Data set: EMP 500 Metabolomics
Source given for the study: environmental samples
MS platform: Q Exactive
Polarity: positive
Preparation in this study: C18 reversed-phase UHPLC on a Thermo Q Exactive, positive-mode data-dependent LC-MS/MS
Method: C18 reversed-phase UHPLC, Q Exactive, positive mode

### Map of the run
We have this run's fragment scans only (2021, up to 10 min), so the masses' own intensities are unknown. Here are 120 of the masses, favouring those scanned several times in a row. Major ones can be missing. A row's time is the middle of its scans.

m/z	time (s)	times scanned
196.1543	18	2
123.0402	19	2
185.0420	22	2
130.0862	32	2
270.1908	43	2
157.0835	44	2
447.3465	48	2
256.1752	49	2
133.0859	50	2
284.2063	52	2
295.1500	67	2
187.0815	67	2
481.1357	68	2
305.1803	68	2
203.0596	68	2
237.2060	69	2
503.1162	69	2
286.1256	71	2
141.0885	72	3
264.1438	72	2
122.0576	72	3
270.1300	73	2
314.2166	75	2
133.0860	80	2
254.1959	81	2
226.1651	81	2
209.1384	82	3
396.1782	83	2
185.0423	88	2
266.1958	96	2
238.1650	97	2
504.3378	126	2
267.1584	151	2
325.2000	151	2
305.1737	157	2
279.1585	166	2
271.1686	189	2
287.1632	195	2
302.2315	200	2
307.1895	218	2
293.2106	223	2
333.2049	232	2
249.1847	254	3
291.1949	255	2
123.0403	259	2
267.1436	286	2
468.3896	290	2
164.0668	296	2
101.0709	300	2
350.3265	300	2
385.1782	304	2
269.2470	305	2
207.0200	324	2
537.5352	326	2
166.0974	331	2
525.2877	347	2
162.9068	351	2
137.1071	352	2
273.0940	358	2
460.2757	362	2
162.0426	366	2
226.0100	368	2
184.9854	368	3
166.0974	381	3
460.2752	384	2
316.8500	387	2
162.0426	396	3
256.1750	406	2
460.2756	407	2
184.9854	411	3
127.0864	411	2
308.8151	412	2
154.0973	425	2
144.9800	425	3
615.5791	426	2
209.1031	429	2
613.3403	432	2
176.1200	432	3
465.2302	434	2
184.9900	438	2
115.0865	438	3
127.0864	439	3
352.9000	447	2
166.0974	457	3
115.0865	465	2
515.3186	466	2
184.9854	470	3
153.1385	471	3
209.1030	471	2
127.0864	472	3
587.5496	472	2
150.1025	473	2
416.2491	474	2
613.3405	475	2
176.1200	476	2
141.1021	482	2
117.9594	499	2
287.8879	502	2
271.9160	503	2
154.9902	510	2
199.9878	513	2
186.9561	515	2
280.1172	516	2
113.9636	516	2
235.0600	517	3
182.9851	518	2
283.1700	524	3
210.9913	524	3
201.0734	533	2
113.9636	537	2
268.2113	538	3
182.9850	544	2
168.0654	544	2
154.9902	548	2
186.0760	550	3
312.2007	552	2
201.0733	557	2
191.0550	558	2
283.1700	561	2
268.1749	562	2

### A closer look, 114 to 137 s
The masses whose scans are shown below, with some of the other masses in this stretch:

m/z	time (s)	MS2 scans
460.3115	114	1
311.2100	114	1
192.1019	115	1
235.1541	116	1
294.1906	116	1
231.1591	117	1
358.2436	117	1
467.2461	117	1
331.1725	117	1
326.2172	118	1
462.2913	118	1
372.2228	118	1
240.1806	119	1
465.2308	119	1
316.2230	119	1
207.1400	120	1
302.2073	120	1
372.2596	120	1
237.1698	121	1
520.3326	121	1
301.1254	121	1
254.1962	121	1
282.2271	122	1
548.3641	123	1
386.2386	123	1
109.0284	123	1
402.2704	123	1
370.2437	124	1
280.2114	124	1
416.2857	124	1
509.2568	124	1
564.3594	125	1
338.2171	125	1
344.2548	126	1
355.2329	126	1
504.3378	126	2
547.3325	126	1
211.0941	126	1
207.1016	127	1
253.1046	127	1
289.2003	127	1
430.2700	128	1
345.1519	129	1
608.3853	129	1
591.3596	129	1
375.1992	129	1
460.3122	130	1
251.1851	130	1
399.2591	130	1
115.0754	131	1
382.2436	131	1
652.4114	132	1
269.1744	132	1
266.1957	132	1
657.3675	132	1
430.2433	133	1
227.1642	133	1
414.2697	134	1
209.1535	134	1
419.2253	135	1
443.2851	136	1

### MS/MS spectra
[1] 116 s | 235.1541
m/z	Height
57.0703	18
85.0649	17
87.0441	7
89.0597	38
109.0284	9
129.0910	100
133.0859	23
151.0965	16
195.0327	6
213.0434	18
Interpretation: Ion C11H23O5+, likely [M+H]+ of C11H22O5; structure open. Likely class: Organooxygen compounds.
Possible structures for C11H22O5 [M+H]+ (probability):
- CC(C)CC(=O)OCCOCCOCCO (in silico): 0.05
- 2-[2-(2-hydroxyethoxy)ethoxy]ethyl 2-methylbutanoate, CCC(C)C(=O)OCCOCCOCCO: 0.05
- 2-[2-(2-hydroxyethoxy)ethoxy]ethyl pentanoate, CCCCC(=O)OCCOCCOCCO: 0.03
- something else: 0.87
Annotated peaks:
- 57.0703 C4H9+ (C7H14O5 lost)
- 85.0649 C5H9O+ (C6H14O4 lost)
- 87.0441 C4H7O2+ (C7H16O3 lost)
- 89.0597 C4H9O2+ (C7H14O3 lost)
- 109.0284 C6H5O2+
- 129.0910 C7H13O2+ (C4H10O3 lost)
- 151.0965 C6H15O4+ (C5H8O lost)

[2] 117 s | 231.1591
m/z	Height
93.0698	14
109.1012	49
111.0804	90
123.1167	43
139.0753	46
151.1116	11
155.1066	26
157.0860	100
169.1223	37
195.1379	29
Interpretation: Ion C12H23O4+, likely [M+H]+ of C12H22O4; structure open.
Annotated peaks:
- 93.0698 C7H9+
- 109.1012 C8H13+ (C4H10O4 lost)
- 111.0804 C7H11O+ (C5H12O3 lost)
- 123.1167 C9H15+ (C3H8O4 lost)
- 151.1116 C10H15O+
- 155.1066 C9H15O2+ (C3H8O2 lost)
- 157.0860 C8H13O3+ (C4H10O lost)
- 169.1223 C10H17O2+ (C2H6O2 lost)
- 195.1379 C12H19O2+ (2 H2O lost)

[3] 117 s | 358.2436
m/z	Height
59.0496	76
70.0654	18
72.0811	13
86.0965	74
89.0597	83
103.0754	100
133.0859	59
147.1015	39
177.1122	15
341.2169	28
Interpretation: Composition C15H36NO8+; not identified further. Likely class: Organooxygen compounds.
Annotated peaks:
- 59.0496 C3H7O+
- 89.0597 C4H9O2+
- 103.0754 C5H11O2+
- 147.1015 C7H15O3+
- 177.1122 C8H17O4+
- 341.2169 C15H33O8+ (NH3 lost)

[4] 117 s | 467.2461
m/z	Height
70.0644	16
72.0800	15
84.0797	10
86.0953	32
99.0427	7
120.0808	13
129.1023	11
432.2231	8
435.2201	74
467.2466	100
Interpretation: Ion C20H36N4NaO7+, likely [M+Na]+ of C20H36N4O7; structure open. Another ion of the same compound would help confirm this.
Annotated peaks:
- 70.0644 C4H8N+
- 72.0800 C4H10N+
- 120.0808 C8H10N+
- 129.1023 C6H13N2O+
- 435.2201 C19H32N4NaO6+ (CH4O lost)
- 467.2466 C20H36N4NaO7+ (precursor)

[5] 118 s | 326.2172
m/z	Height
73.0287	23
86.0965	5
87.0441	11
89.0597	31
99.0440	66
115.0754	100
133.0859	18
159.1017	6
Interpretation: Ion C14H32NO7+, likely [M+NH4]+ of C14H28O7; structure open.
Possible structures for C14H28O7 [M+NH4]+ (probability):
- CC(=O)CCOCCOCCOCCOCCOCCO: 0.41
- C=COCCOCCOCCOCCOCCOCCO: 0.26
- CCCC(=O)OCCOCCOCCOCCOCCO: 0.03
- something else: 0.30
Annotated peaks:
- 73.0287 C3H5O2+
- 87.0441 C4H7O2+
- 89.0597 C4H9O2+
- 99.0440 C5H7O2+
- 115.0754 C6H11O2+
- 159.1017 C8H15O3+

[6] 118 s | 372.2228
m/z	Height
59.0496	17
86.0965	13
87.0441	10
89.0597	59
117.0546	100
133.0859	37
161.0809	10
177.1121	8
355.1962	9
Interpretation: Likely COC(=O)COCCOCCOCCOCCOCCOCCO (C15H30O9, [M+NH4]+). Likely class: Carboxylic acids and derivatives.
Possible structures for C15H30O9 [M+NH4]+ (probability):
- COC(=O)COCCOCCOCCOCCOCCOCCO: 0.72
- O=C(O)CCOCCOCCOCCOCCOCCOCCO: 0.05
- something else: 0.23
Annotated peaks:
- 59.0496 C3H7O+
- 87.0441 C4H7O2+
- 89.0597 C4H9O2+
- 117.0546 C5H9O3+
- 161.0809 C7H13O4+
- 177.1121 C8H17O4+ (C7H17NO5 lost)
- 355.1962 C15H31O9+ (NH3 lost)

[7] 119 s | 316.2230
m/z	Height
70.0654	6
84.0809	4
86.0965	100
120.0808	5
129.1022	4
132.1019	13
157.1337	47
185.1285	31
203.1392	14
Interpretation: Ion C15H30N3O4+, likely [M+H]+ of C15H29N3O4; structure open.
Possible structures for C15H29N3O4 [M+H]+ (probability):
- Ala-Ile-Ile, CCC(C)C(NC(=O)C(NC(=O)C(C)N)C(C)CC)C(=O)O: 0.08
- Ala-Ile-Leu, CCC(C)C(NC(=O)C(C)N)C(=O)NC(CC(C)C)C(=O)O: 0.06
- Ala-Leu-Ile, CCC(C)C(NC(=O)C(CC(C)C)NC(=O)C(C)N)C(=O)O: 0.05
- Ala-Leu-Leu, CC(C)CC(NC(=O)C(CC(C)C)NC(=O)C(C)N)C(=O)O: 0.03
- something else: 0.78
Annotated peaks:
- 70.0654 C4H8N+
- 84.0809 C5H10N+
- 86.0965 C5H12N+
- 120.0808 C8H10N+
- 129.1022 C6H13N2O+ (C9H17NO3 lost)
- 132.1019 C6H14NO2+ (C9H16N2O2 lost)
- 157.1337 C8H17N2O+ (C7H13NO3 lost)
- 185.1285 C9H17N2O2+ (C6H13NO2 lost)
- 203.1392 C9H19N2O3+ (C6H11NO lost)

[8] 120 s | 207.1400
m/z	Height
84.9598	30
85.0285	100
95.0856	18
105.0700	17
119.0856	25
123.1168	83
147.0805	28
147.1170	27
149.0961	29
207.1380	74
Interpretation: Ion C13H19O2+, likely [M+H]+ of C13H18O2; structure open.
Annotated peaks:
- 85.0285 C4H5O2+ (C9H14 lost)
- 95.0856 C7H11+ (C6H8O2 lost)
- 105.0700 C8H9+ (C5H10O2 lost)
- 119.0856 C9H11+ (C4H8O2 lost)
- 123.1168 C9H15+ (C4H4O2 lost)
- 147.0805 C10H11O+ (C3H8O lost)
- 147.1170 C11H15+ (C2H4O2 lost)
- 149.0961 C10H13O+ (C3H6O lost)
- 207.1380 C13H19O2+ (precursor)

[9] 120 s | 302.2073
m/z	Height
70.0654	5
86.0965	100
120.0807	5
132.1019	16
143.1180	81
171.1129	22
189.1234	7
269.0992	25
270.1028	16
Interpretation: Ion C14H28N3O4+, likely [M+H]+ of C14H27N3O4; structure open.
Possible structures for C14H27N3O4 [M+H]+ (probability):
- Gly-Ile-Ile, CCC(C)C(NC(=O)C(NC(=O)CN)C(C)CC)C(=O)O: 0.17
- Gly-Leu-Ile, CCC(C)C(NC(=O)C(CC(C)C)NC(=O)CN)C(=O)O: 0.05
- Gly-Ile-Leu, CCC(C)C(NC(=O)CN)C(=O)NC(CC(C)C)C(=O)O: 0.04
- something else: 0.74
Annotated peaks:
- 70.0654 C4H8N+
- 86.0965 C5H12N+
- 120.0807 C8H10N+
- 132.1019 C6H14NO2+ (C8H14N2O2 lost)
- 143.1180 C7H15N2O+ (C7H13NO3 lost)
- 171.1129 C8H15N2O2+ (C6H13NO2 lost)
- 189.1234 C8H17N2O3+ (C6H11NO lost)

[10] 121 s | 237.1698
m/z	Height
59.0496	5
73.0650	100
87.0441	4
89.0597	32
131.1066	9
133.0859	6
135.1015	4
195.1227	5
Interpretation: Composition C11H25O5+; not identified further. Likely class: Organooxygen compounds.
Annotated peaks:
- 59.0496 C3H7O+ (C8H18O4 lost)
- 73.0650 C4H9O+ (C7H16O4 lost)
- 87.0441 C4H7O2+
- 89.0597 C4H9O2+ (C7H16O3 lost)
- 131.1066 C7H15O2+ (C4H10O3 lost)
- 135.1015 C6H15O3+ (C5H10O2 lost)
- 195.1227 C8H19O5+ (C3H6 lost)

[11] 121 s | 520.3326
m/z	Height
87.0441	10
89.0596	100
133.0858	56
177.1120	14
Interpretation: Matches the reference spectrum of undecaethylene glycol. Formula C22H46O12, ion [M+NH4]+, structure OCCOCCOCCOCCOCCOCCOCCOCCOCCOCCOCCO. Belongs to Organooxygen compounds.
Annotated peaks:
- 87.0441 C4H7O2+
- 89.0596 C4H9O2+
- 177.1120 C8H17O4+

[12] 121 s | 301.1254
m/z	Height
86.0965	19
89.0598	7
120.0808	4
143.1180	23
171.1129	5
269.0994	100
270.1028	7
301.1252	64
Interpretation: Precursor loses CH4O to 269.0994. Small ions: 171.1129 C8H15N2O2+, 143.1180 C7H15N2O+, 89.0598 C4H9O2+, 86.0965 C5H12N+. Often a marker: 86.0965 (leucine or isoleucine immonium); isomers are possible.

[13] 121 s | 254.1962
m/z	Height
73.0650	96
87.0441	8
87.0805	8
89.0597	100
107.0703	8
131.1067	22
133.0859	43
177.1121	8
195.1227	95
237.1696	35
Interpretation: Likely 2-[2-[2-(2-propoxyethoxy)ethoxy]ethoxy]ethanol, CCCOCCOCCOCCOCCO (C11H24O5, [M+NH4]+). Likely class: Organooxygen compounds.
Possible structures for C11H24O5 [M+NH4]+ (probability):
- 2-[2-[2-(2-propoxyethoxy)ethoxy]ethoxy]ethanol, CCCOCCOCCOCCOCCO: 0.73
- something else: 0.27
Annotated peaks:
- 73.0650 C4H9O+
- 87.0441 C4H7O2+
- 87.0805 C5H11O+
- 89.0597 C4H9O2+
- 107.0703 C4H11O3+ (C7H17NO2 lost)
- 131.1067 C7H15O2+
- 177.1121 C8H17O4+
- 195.1227 C8H19O5+ (C3H9N lost)
- 237.1696 C11H25O5+ (NH3 lost)

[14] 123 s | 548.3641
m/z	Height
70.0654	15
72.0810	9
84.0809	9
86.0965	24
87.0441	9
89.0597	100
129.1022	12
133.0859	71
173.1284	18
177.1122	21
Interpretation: Best ion formula, uncertain: C24H54NO12+.
Annotated peaks:
- 70.0654 C4H8N+
- 72.0810 C4H10N+
- 84.0809 C5H10N+
- 86.0965 C5H12N+
- 87.0441 C4H7O2+
- 89.0597 C4H9O2+
- 177.1122 C8H17O4+

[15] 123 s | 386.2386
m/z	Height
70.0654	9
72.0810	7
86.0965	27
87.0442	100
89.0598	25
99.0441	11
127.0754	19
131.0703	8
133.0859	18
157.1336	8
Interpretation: Composition C16H36NO9+; not identified further.
Annotated peaks:
- 87.0442 C4H7O2+
- 89.0598 C4H9O2+
- 99.0441 C5H7O2+
- 127.0754 C7H11O2+
- 131.0703 C6H11O3+

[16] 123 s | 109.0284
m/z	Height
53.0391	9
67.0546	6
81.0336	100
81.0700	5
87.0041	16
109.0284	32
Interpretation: Composition C6H5O2+; not identified further.
Possible structures (probability):
- 1,4-benzoquinone, O=C1C=CC(=O)C=C1 as [M+H]+: 0.27
- 5-Hydroxymethyl-2-furancarboxaldehyde, O=Cc1ccc(CO)o1 as [M+H-H2O]+: 0.10
- 1,2-Benzoquinone, O=C1C=CC=CC1=O as [M+H]+: 0.06
- something else: 0.57
Annotated peaks:
- 53.0391 C4H5+ (C2O2 lost)
- 81.0336 C5H5O+ (CO lost)
- 109.0284 C6H5O2+ (precursor)

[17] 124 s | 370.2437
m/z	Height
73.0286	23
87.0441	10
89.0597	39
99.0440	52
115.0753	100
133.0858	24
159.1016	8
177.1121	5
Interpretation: Ion C16H36NO8+, likely [M+NH4]+ of C16H32O8; structure open.
Annotated peaks:
- 73.0286 C3H5O2+
- 87.0441 C4H7O2+
- 89.0597 C4H9O2+
- 99.0440 C5H7O2+
- 115.0753 C6H11O2+
- 159.1016 C8H15O3+
- 177.1121 C8H17O4+ (C8H19NO4 lost)

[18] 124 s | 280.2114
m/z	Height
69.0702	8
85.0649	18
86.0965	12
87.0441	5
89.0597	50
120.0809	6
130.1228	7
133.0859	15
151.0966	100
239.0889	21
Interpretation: Best ion formula, uncertain: C13H30NO5+. A better scan would help confirm this.
Annotated peaks:
- 69.0702 C5H9+
- 85.0649 C5H9O+
- 87.0441 C4H7O2+
- 89.0597 C4H9O2+ (C9H21NO3 lost)
- 151.0966 C6H15O4+ (C7H15NO lost)

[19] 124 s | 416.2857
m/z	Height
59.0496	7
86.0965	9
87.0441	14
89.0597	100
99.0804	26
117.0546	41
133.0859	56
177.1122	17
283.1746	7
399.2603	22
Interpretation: Ion C18H42NO9+, likely [M+NH4]+ of C18H38O9; structure open.
Annotated peaks:
- 59.0496 C3H7O+
- 87.0441 C4H7O2+
- 89.0597 C4H9O2+
- 99.0804 C6H11O+
- 117.0546 C5H9O3+
- 177.1122 C8H17O4+
- 283.1746 C12H27O7+ (C6H15NO2 lost)
- 399.2603 C18H39O9+ (NH3 lost)

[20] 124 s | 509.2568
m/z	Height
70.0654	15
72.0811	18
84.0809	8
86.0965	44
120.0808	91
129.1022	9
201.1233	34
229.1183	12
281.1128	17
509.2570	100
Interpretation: Small ions: 120.0808 C8H10N+, 86.0965 C5H12N+, 84.0809 C5H10N+, 72.0811 C4H10N+, 70.0654 C4H8N+. Often a marker: 120.0808 (phenylalanine immonium), 86.0965 (leucine or isoleucine immonium), 70.0654 (proline immonium); isomers are possible.

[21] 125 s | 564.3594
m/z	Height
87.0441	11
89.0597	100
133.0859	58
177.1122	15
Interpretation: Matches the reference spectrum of dodecaethylene glycol. Formula C24H50O13, ion [M+NH4]+, structure OCCOCCOCCOCCOCCOCCOCCOCCOCCOCCOCCOCCO. Belongs to Organooxygen compounds.
Annotated peaks:
- 87.0441 C4H7O2+
- 89.0597 C4H9O2+
- 177.1122 C8H17O4+

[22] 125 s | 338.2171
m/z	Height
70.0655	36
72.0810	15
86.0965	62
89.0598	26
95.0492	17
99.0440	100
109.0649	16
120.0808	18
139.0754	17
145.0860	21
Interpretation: Composition C15H32NO7+; not identified further. A better scan would help confirm this.
Annotated peaks:
- 89.0598 C4H9O2+
- 95.0492 C6H7O+
- 99.0440 C5H7O2+
- 109.0649 C7H9O+
- 139.0754 C8H11O2+
- 145.0860 C7H13O3+ (C8H19NO4 lost)

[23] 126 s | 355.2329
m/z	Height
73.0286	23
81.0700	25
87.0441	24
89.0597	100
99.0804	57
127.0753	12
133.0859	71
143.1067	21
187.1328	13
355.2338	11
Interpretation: Ion C16H35O8+, likely [M+H]+ of C16H34O8; structure open. Likely class: Organooxygen compounds.
Possible structures for C16H34O8 [M+H]+ (probability):
- CCC(CO)(COCCOCCO)COCCOCCOCCO (in silico): 0.15
- something else: 0.85
Annotated peaks:
- 73.0286 C3H5O2+
- 81.0700 C6H9+
- 87.0441 C4H7O2+
- 89.0597 C4H9O2+
- 99.0804 C6H11O+
- 127.0753 C7H11O2+
- 143.1067 C8H15O2+
- 187.1328 C10H19O3+
- 355.2338 C16H35O8+ (precursor)

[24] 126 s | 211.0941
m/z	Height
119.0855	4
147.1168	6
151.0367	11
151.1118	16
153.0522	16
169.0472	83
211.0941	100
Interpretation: Ion C9H16NaO4+, likely [M+Na]+ of C9H16O4; structure open.
Annotated peaks:
- 119.0855 C9H11+
- 151.0367 C6H8NaO3+ (C3H8O lost)
- 153.0522 C6H10NaO3+ (C3H6O lost)
- 169.0472 C6H10NaO4+ (C3H6 lost)
- 211.0941 C9H16NaO4+ (precursor)

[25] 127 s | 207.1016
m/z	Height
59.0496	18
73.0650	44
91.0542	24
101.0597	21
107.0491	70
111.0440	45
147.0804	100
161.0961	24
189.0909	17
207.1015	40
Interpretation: Composition C12H15O3+; not identified further.
Annotated peaks:
- 59.0496 C3H7O+ (C9H8O2 lost)
- 73.0650 C4H9O+ (C8H6O2 lost)
- 91.0542 C7H7+ (C5H8O3 lost)
- 101.0597 C5H9O2+ (C7H6O lost)
- 107.0491 C7H7O+ (C5H8O2 lost)
- 111.0440 C6H7O2+ (C6H8O lost)
- 147.0804 C10H11O+ (C2H4O2 lost)
- 161.0961 C11H13O+ (CH2O2 lost)
- 189.0909 C12H13O2+ (H2O lost)
- 207.1015 C12H15O3+ (precursor)

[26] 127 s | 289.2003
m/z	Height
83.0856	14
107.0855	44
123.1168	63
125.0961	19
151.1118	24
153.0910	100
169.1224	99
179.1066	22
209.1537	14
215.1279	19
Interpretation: Ion C15H29O5+, likely [M+H]+ of C15H28O5; structure open.
Annotated peaks:
- 83.0856 C6H11+
- 107.0855 C8H11+
- 123.1168 C9H15+ (C6H14O5 lost)
- 125.0961 C8H13O+ (C7H16O4 lost)
- 151.1118 C10H15O+
- 153.0910 C9H13O2+
- 169.1224 C10H17O2+ (C5H12O3 lost)
- 209.1537 C13H21O2+
- 215.1279 C11H19O4+ (C4H10O lost)

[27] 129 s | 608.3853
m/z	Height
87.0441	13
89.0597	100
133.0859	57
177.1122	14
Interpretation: Formula C26H54O14, ion [M+NH4]+. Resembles HO-PEG13-OH (OCCOCCOCCOCCOCCOCCOCCOCCOCCOCCOCCOCCOCCO) but not peak for peak; possibly an isomer.
Annotated peaks:
- 87.0441 C4H7O2+
- 89.0597 C4H9O2+
- 177.1122 C8H17O4+

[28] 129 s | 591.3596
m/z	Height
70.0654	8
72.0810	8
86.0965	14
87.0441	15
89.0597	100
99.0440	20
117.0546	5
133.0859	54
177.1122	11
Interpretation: Small ions: 117.0546 C5H9O3+, 89.0597 C4H9O2+, 87.0441 C4H7O2+, 86.0965 C5H12N+, 72.0810 C4H10N+, 70.0654 C4H8N+. Often a marker: 89.0597 (polyethylene glycol unit); isomers are possible.

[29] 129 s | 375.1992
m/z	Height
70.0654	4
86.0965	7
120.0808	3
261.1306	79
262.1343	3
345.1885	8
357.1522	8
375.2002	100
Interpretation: Ion C16H32NaO8+, likely [M+Na]+ of C16H32O8; structure open. Another ion of the same compound would help confirm this.
Annotated peaks:
- 261.1306 C10H22NaO6+ (C6H10O2 lost)
- 345.1885 C15H30NaO7+ (CH2O lost)
- 375.2002 C16H32NaO8+ (precursor)

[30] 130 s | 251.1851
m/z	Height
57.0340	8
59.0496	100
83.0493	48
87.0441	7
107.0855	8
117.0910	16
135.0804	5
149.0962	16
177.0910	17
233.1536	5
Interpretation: Ion C12H27O5+, likely [M+H]+ of C12H26O5; structure open. Likely class: Organooxygen compounds.
Possible structures for C12H26O5 [M+H]+ (probability):
- Tetrapropylene glycol, CC(O)COC(C)COC(C)COC(C)CO: 0.33
- CC(O)COCC(C)OC(C)COCC(C)O: 0.07
- CC(O)COC(C)COCC(C)OCC(C)O: 0.04
- CCC(O)OC(C)COCC(C)OC(O)CC: 0.04
- something else: 0.52
Annotated peaks:
- 57.0340 C3H5O+
- 59.0496 C3H7O+ (C9H20O4 lost)
- 83.0493 C5H7O+
- 87.0441 C4H7O2+
- 107.0855 C8H11+
- 117.0910 C6H13O2+ (C6H14O3 lost)
- 135.0804 C9H11O+
- 149.0962 C10H13O+

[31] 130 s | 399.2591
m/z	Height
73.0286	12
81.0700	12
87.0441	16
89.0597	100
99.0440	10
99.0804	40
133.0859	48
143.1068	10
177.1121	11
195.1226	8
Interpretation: Ion C18H39O9+, likely [M+H]+ of C18H38O9; structure open. Likely class: Organooxygen compounds.
Possible structures for C18H38O9 [M+H]+ (probability):
- CCC(CO)(COCCOCCOCCO)COCCOCCOCCO (in silico): 0.08
- CCC(COCCOCCO)(COCCOCCO)COCCOCCO: 0.05
- something else: 0.87
Annotated peaks:
- 73.0286 C3H5O2+
- 81.0700 C6H9+
- 87.0441 C4H7O2+
- 89.0597 C4H9O2+
- 99.0440 C5H7O2+
- 99.0804 C6H11O+
- 143.1068 C8H15O2+
- 177.1121 C8H17O4+
- 195.1226 C8H19O5+

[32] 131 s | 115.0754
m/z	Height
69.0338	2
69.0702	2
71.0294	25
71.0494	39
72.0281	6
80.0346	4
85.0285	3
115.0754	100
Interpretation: Composition C6H11O2+; not identified further. May be an in-source fragment.
Annotated peaks:
- 69.0338 C4H5O+ (C2H6O lost)
- 69.0702 C5H9+ (CH2O2 lost)
- 71.0494 C4H7O+ (C2H4O lost)
- 85.0285 C4H5O2+ (C2H6 lost)
- 115.0754 C6H11O2+ (precursor)

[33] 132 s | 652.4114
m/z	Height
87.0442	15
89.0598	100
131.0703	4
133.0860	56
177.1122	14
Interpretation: [M+NH4]+ of C28H58O15. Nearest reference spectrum HO-PEG14-OH, C(COCCOCCOCCOCCOCCOCCOCCOCCOCCOCCOCCOCCO)OCCO; the fit is partial, so an isomer is as likely.
Annotated peaks:
- 87.0442 C4H7O2+
- 89.0598 C4H9O2+
- 131.0703 C6H11O3+
- 177.1122 C8H17O4+

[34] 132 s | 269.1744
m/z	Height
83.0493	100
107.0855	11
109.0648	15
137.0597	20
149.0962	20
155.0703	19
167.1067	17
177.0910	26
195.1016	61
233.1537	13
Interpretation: Composition C15H25O4+; not identified further.
Annotated peaks:
- 83.0493 C5H7O+ (C10H18O3 lost)
- 107.0855 C8H11+ (C7H14O4 lost)
- 109.0648 C7H9O+ (C8H16O3 lost)
- 137.0597 C8H9O2+ (C7H16O2 lost)
- 149.0962 C10H13O+ (C5H12O3 lost)
- 155.0703 C8H11O3+ (C7H14O lost)
- 167.1067 C10H15O2+ (C5H10O2 lost)
- 195.1016 C11H15O3+ (C4H10O lost)
- 233.1537 C15H21O2+ (2 H2O lost)

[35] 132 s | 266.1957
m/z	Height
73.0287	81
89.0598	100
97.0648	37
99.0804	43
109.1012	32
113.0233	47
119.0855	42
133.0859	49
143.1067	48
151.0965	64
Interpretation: Ion C12H28NO5+, likely [M+NH4]+ of C12H24O5; structure open.
Annotated peaks:
- 73.0287 C3H5O2+
- 89.0598 C4H9O2+ (C8H19NO3 lost)
- 97.0648 C6H9O+
- 99.0804 C6H11O+
- 109.1012 C8H13+
- 113.0233 C5H5O3+
- 119.0855 C9H11+
- 143.1067 C8H15O2+
- 151.0965 C6H15O4+ (C6H13NO lost)

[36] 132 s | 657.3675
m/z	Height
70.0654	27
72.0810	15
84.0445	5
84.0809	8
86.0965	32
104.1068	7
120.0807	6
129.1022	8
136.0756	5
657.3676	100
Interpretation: Small ions: 129.1022 C6H13N2O+, 120.0807 C8H10N+, 104.1068 C5H14NO+, 86.0965 C5H12N+, 84.0809 C5H10N+, 84.0445 C4H6NO+, 72.0810 C4H10N+, 70.0654 C4H8N+. Often a marker: 120.0807 (phenylalanine immonium), 104.1068 (choline), 84.0809 (lysine or pipecolate immonium); isomers are possible.

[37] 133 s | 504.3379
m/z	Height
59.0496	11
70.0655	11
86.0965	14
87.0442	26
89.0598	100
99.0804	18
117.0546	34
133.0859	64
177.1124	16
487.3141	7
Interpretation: Ion C22H50NO11+, likely [M+NH4]+ of C22H46O11; structure open.
Possible structures for C22H46O11 [M+NH4]+ (probability):
- CCC(CO)(CO)COCCOCCOCCOCCOCCOCCOCCOCCO (in silico): 0.09
- CCC(O)COCCOCCOCCOCCOCCOCCOCCOCCOCCO: 0.03
- something else: 0.88
Annotated peaks:
- 59.0496 C3H7O+
- 87.0442 C4H7O2+
- 89.0598 C4H9O2+
- 99.0804 C6H11O+
- 117.0546 C5H9O3+
- 177.1124 C8H17O4+

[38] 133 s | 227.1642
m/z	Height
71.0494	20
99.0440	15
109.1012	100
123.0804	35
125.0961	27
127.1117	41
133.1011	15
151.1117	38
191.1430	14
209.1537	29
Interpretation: Ion C13H23O3+, likely [M+H]+ of C13H22O3; structure open.
Possible structures for C13H22O3 [M+H]+ (probability):
- 6,6-dimethyl-2,5,10-undecanetrione, CC(=O)CCCC(C)(C)C(=O)CCC(C)=O: 0.15
- something else: 0.85
Annotated peaks:
- 71.0494 C4H7O+ (C9H16O2 lost)
- 99.0440 C5H7O2+ (C8H16O lost)
- 109.1012 C8H13+ (C5H10O3 lost)
- 123.0804 C8H11O+ (C5H12O2 lost)
- 125.0961 C8H13O+ (C5H10O2 lost)
- 127.1117 C8H15O+ (C5H8O2 lost)
- 151.1117 C10H15O+ (C3H8O2 lost)
- 191.1430 C13H19O+ (2 H2O lost)
- 209.1537 C13H21O2+ (H2O lost)

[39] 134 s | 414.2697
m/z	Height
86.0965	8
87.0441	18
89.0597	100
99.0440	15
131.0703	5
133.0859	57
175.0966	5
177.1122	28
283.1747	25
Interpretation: Ion C18H40NO9+, likely [M+NH4]+ of C18H36O9; structure open.
Annotated peaks:
- 87.0441 C4H7O2+
- 89.0597 C4H9O2+
- 99.0440 C5H7O2+
- 131.0703 C6H11O3+
- 175.0966 C8H15O4+
- 177.1122 C8H17O4+
- 283.1747 C12H27O7+ (C6H13NO2 lost)

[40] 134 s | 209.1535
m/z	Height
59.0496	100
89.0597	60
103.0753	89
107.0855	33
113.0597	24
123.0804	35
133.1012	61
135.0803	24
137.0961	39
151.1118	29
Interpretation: Comes out with scan 38, and together they fit one molecule, C13H22O3, as [M+H]+ there and [M+H-H2O]+ here. That would make the ion C13H21O2+.
Annotated peaks:
- 59.0496 C3H7O+ (C10H14O lost)
- 103.0753 C5H11O2+ (C8H10 lost)
- 107.0855 C8H11+ (C5H10O2 lost)
- 113.0597 C6H9O2+ (C7H12 lost)
- 123.0804 C8H11O+ (C5H10O lost)
- 135.0803 C9H11O+ (C4H10O lost)
- 137.0961 C9H13O+ (C4H8O lost)
- 151.1118 C10H15O+ (C3H6O lost)

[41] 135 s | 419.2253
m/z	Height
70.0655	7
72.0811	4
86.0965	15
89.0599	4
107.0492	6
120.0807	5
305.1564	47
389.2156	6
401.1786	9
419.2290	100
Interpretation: Elutes with scan 39, and the two masses fit one molecule, C18H36O9, as [M+NH4]+ there and [M+Na]+ here. Going by this scan only: Precursor loses CH2O to 389.2156. Small ions: 120.0807 C8H10N+, 107.0492 C7H7O+, 89.0599 C4H9O2+, 86.0965 C5H12N+, 72.0811 C4H10N+, 70.0655 C4H8N+. Often a marker: 86.0965 (leucine or isoleucine immonium), 70.0655 (proline immonium); isomers are possible.

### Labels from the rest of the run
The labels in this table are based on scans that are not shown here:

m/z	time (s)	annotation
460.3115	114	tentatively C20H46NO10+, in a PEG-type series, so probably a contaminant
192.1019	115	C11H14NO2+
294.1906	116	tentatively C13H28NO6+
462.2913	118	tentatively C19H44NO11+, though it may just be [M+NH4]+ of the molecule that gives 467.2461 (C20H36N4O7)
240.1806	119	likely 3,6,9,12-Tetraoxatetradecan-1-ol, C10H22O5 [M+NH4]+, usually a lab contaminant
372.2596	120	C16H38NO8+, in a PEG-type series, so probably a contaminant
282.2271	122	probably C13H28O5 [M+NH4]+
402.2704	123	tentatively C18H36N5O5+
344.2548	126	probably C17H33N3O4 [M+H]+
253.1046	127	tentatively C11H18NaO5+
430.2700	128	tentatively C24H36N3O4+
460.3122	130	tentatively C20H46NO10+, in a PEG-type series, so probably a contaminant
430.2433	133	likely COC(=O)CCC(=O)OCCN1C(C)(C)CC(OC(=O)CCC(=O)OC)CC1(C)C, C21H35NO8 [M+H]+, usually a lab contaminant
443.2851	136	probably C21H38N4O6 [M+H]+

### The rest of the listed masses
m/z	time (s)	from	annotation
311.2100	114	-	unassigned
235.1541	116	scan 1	probably C11H22O5 [M+H]+
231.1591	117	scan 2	probably C12H22O4 [M+H]+
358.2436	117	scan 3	C15H36NO8+, in a PEG-type series, so probably a contaminant
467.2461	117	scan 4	probably C20H36N4O7 [M+Na]+
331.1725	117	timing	probably [M+Na]+ of the molecule that gives 326.2172 (C14H28O7), in a PEG-type series, so probably a contaminant
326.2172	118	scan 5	probably C14H28O7 [M+NH4]+, in a PEG-type series, so probably a contaminant
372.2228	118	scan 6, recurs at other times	likely COC(=O)COCCOCCOCCOCCOCCOCCO, C15H30O9 [M+NH4]+, usually a lab contaminant (perhaps background, or a peak's tail)
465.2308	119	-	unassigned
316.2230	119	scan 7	probably C15H29N3O4 [M+H]+
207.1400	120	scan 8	probably C13H18O2 [M+H]+
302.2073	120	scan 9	probably C14H27N3O4 [M+H]+
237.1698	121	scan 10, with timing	probably [M+H]+ of the molecule that gives 254.1962 (C11H24O5), usually a lab contaminant
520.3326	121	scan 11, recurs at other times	putatively undecaethylene glycol, C22H46O12 [M+NH4]+, usually a lab contaminant (perhaps background, or a peak's tail)
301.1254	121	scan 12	unassigned
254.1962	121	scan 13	likely 2-[2-[2-(2-propoxyethoxy)ethoxy]ethoxy]ethanol, C11H24O5 [M+NH4]+, usually a lab contaminant
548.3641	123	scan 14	tentatively C24H54NO12+, in a PEG-type series, so probably a contaminant
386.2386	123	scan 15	C16H36NO9+
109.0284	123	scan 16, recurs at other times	C6H5O2+ (perhaps background, or a peak's tail)
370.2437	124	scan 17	probably C16H32O8 [M+NH4]+, in a PEG-type series, so probably a contaminant
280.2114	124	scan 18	tentatively C13H30NO5+
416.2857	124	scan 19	probably C18H38O9 [M+NH4]+, in a PEG-type series, so probably a contaminant
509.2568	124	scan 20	unassigned
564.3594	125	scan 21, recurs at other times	putatively dodecaethylene glycol, C24H50O13 [M+NH4]+, usually a lab contaminant (perhaps background, or a peak's tail)
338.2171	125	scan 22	probably C15H32NO7+
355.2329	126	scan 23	probably C16H34O8 [M+H]+, in a PEG-type series, so probably a contaminant
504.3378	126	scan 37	probably C22H46O11 [M+NH4]+, in a PEG-type series, so probably a contaminant
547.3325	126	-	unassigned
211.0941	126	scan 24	probably C9H16O4 [M+Na]+
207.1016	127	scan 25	C12H15O3+
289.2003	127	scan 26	probably C15H28O5 [M+H]+
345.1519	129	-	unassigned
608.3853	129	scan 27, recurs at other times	tentatively HO-PEG13-OH or an isomer, C26H54O14 [M+NH4]+, usually a lab contaminant (perhaps background, or a peak's tail)
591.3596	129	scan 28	unassigned
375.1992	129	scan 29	probably C16H32O8 [M+Na]+
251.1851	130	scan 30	probably C12H26O5 [M+H]+
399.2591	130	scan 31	probably C18H38O9 [M+H]+, in a PEG-type series, so probably a contaminant
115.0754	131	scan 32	C6H11O2+
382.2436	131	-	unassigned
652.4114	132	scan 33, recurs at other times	tentatively HO-PEG14-OH or an isomer, C28H58O15 [M+NH4]+, usually a lab contaminant (perhaps background, or a peak's tail)
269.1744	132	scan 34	C15H25O4+
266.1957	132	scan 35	probably C12H24O5 [M+NH4]+
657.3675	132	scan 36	unassigned
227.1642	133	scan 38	probably C13H22O3 [M+H]+
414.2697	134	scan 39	probably C18H36O9 [M+NH4]+, in a PEG-type series, so probably a contaminant
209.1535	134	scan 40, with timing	probably [M+H-H2O]+ of the molecule that gives 227.1642 (C13H22O3)
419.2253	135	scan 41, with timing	probably [M+Na]+ of the molecule that gives 414.2697 (C18H36O9), in a PEG-type series, so probably a contaminant

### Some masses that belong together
- At 118 s, 2 masses probably come from one molecule, C14H28O7, in a PEG-type series, so probably a contaminant: 326.2172 [M+NH4]+ and 331.1725 [M+Na]+.
- At 121 s, 2 masses probably come from one molecule, likely 2-[2-[2-(2-propoxyethoxy)ethoxy]ethoxy]ethanol (C11H24O5), usually a lab contaminant: 254.1962 [M+NH4]+ and 237.1698 [M+H]+.
- At 133 s, 2 masses probably come from one molecule, C13H22O3: 227.1642 [M+H]+ and 209.1535 [M+H-H2O]+.
- At 134 s, 2 masses probably come from one molecule, C18H36O9, in a PEG-type series, so probably a contaminant: 414.2697 [M+NH4]+ and 419.2253 [M+Na]+.